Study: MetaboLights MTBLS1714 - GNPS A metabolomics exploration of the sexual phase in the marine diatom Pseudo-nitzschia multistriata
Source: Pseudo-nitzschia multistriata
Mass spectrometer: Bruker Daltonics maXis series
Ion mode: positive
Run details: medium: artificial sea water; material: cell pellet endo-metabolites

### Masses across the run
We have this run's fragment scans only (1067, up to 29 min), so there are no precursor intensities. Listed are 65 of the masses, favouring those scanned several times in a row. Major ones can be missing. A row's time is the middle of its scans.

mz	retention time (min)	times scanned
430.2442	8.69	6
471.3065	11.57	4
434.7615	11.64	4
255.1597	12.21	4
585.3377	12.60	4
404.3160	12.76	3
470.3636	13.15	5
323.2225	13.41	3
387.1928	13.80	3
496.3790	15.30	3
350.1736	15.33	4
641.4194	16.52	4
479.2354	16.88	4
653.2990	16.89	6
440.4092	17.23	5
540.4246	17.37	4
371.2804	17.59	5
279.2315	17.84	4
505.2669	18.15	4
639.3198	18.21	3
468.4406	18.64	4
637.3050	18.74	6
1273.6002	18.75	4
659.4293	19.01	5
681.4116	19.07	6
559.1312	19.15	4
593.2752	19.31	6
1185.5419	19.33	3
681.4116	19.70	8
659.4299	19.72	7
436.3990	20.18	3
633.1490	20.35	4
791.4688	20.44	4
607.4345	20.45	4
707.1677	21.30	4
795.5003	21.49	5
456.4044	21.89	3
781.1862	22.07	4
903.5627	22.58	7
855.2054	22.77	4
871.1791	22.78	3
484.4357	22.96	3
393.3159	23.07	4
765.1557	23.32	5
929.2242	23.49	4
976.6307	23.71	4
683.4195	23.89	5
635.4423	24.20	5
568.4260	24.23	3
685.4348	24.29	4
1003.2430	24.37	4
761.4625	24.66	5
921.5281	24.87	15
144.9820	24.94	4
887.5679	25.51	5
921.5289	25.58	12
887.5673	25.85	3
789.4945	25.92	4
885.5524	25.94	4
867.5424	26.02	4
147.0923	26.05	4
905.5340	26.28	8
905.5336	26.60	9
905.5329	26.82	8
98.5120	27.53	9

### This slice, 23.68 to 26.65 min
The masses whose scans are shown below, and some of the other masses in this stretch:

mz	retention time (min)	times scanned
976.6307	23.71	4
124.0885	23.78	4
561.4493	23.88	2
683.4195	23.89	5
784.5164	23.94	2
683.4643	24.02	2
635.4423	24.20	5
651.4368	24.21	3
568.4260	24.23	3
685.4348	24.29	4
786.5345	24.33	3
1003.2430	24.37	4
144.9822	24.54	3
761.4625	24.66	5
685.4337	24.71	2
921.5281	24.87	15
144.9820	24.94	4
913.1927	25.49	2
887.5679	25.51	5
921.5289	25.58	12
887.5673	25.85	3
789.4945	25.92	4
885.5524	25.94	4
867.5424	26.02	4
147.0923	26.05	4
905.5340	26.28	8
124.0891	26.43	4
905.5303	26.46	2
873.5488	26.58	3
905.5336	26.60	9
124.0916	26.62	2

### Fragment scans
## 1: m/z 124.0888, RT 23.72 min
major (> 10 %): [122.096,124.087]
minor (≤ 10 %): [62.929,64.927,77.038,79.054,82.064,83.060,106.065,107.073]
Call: Small ions: 83.060 C4H7N2+, 79.054 C6H7+.

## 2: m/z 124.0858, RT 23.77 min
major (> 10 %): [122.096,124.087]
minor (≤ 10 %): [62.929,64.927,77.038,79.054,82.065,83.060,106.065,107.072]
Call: Small ions: 83.060 C4H7N2+, 79.054 C6H7+, 77.038 C6H5+.

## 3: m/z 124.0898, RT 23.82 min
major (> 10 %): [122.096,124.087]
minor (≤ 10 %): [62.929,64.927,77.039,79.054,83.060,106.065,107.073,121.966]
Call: Small ions: 79.054 C6H7+.

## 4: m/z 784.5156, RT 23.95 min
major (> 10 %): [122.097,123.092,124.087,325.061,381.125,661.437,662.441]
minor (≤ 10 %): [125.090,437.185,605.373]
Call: Small ions: 124.087 C6H10N3+, 123.092 C7H11N2+, 122.097 C8H12N+.

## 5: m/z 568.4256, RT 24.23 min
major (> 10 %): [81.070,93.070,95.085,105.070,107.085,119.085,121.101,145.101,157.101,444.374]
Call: Small ions: 157.101 C12H13+, 145.101 C11H13+, 121.101 C9H13+, 119.085 C9H11+, 107.085 C8H11+, 105.070 C8H9+, 95.085 C7H11+, 93.070 C7H9+, 81.070 C6H9+. Formula candidates: C38H54N3O+ 0.09.

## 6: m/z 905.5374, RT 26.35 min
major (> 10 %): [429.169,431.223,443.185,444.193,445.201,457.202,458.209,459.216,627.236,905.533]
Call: Ion formula probably C55H74ClN4O5+. Confidence 0.52.
Ranked candidates for C55H73ClN4O5 [M+H]+: C=CC1=C(C)C2=NC1=CC1=NC(=CC3=C(C)C4=C(O)C(C(=O)OC)C(=C5NC(=C2Cl)C(C)C5CCC(=O)OCC=C(C)CCCC(C)CCCC(C)CCCC(C)C)C4=N3)C(CC)=C1C 0.23 | something else 0.77
Peak assignments: 627.236 C35H36ClN4O5+ | 905.533 precursor

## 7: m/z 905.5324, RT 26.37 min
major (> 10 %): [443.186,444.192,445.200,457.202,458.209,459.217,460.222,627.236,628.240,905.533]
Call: Ion formula probably C55H74ClN4O5+. Confidence 0.52.
Ranked candidates for C55H73ClN4O5 [M+H]+: C=CC1=C(C)C2=NC1=CC1=NC(=CC3=C(C)C4=C(O)C(C(=O)OC)C(=C5NC(=C2Cl)C(C)C5CCC(=O)OCC=C(C)CCCC(C)CCCC(C)CCCC(C)C)C4=N3)C(CC)=C1C 0.23 | something else 0.77
Peak assignments: 444.192 C26H26N3O4+ | 627.236 C35H36ClN4O5+ | 905.533 precursor

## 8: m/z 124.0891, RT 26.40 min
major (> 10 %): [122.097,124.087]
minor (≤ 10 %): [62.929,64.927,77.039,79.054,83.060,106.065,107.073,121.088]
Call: Small ions: 79.054 C6H7+.

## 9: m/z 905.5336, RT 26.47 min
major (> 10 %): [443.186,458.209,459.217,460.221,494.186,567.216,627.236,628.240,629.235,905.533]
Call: Ion formula probably C55H74ClN4O5+. Confidence 0.55.
Ranked candidates for C55H73ClN4O5 [M+H]+: C=CC1=C(C)C2=NC1=CC1=NC(=CC3=C(C)C4=C(O)C(C(=O)OC)C(=C5NC(=C2Cl)C(C)C5CCC(=O)OCC=C(C)CCCC(C)CCCC(C)CCCC(C)C)C4=N3)C(CC)=C1C 0.21 | something else 0.79
Peak assignments: 567.216 C33H32ClN4O3+ | 627.236 C35H36ClN4O5+ | 905.533 precursor

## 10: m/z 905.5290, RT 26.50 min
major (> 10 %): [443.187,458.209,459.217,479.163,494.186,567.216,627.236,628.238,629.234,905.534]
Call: Ion formula probably C55H74ClN4O5+. Confidence 0.55.
Ranked candidates for C55H73ClN4O5 [M+H]+: C=CC1=C(C)C2=NC1=CC1=NC(=CC3=C(C)C4=C(O)C(C(=O)OC)C(=C5NC(=C2Cl)C(C)C5CCC(=O)OCC=C(C)CCCC(C)CCCC(C)CCCC(C)C)C4=N3)C(CC)=C1C 0.21 | something else 0.79
Peak assignments: 567.216 C33H32ClN4O3+ | 627.236 C35H36ClN4O5+ | 905.534 precursor

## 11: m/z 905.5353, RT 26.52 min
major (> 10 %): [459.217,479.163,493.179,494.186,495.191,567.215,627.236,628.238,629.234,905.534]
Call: Ion formula probably C55H74ClN4O5+. Confidence 0.55.
Ranked candidates for C55H73ClN4O5 [M+H]+: C=CC1=C(C)C2=NC1=CC1=NC(=CC3=C(C)C4=C(O)C(C(=O)OC)C(=C5NC(=C2Cl)C(C)C5CCC(=O)OCC=C(C)CCCC(C)CCCC(C)CCCC(C)C)C4=N3)C(CC)=C1C 0.21 | something else 0.79
Peak assignments: 495.191 C30H27N2O5+ | 567.215 C33H32ClN4O3+ | 627.236 C35H36ClN4O5+ | 905.534 precursor

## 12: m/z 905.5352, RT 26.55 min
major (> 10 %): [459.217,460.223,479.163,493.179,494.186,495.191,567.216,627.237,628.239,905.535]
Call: Ion formula probably C55H74ClN4O5+. Confidence 0.55.
Ranked candidates for C55H73ClN4O5 [M+H]+: C=CC1=C(C)C2=NC1=CC1=NC(=CC3=C(C)C4=C(O)C(C(=O)OC)C(=C5NC(=C2Cl)C(C)C5CCC(=O)OCC=C(C)CCCC(C)CCCC(C)CCCC(C)C)C4=N3)C(CC)=C1C 0.21 | something else 0.79
Peak assignments: 460.223 C27H30N3O4+ | 495.191 C30H27N2O5+ | 567.216 C33H32ClN4O3+ | 627.237 C35H36ClN4O5+ | 905.535 precursor

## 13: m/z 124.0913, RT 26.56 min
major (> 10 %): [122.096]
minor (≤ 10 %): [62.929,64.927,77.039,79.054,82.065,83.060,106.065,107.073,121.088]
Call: Unknown.

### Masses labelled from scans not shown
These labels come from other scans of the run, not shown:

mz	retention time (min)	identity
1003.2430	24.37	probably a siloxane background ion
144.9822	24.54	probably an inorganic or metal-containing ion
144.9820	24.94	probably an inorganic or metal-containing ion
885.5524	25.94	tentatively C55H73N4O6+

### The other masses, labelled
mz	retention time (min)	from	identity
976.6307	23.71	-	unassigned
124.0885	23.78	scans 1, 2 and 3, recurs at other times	unassigned (perhaps background, or a peak's tail)
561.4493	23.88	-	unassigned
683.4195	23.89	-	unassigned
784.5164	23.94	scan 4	unassigned
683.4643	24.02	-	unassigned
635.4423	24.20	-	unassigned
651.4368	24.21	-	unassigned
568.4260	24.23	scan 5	unassigned
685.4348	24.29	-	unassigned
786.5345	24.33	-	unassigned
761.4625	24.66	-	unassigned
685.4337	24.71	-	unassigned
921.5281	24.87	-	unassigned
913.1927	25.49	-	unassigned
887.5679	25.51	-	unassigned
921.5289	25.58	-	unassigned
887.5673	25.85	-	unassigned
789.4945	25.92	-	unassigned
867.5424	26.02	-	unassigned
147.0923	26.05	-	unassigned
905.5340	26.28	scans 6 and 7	tentatively C55H74ClN4O5+
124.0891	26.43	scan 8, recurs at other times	unassigned (perhaps background, or a peak's tail)
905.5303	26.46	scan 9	tentatively C55H74ClN4O5+
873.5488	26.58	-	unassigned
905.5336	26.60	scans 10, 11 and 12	tentatively C55H74ClN4O5+
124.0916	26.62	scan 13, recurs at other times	unassigned (perhaps background, or a peak's tail)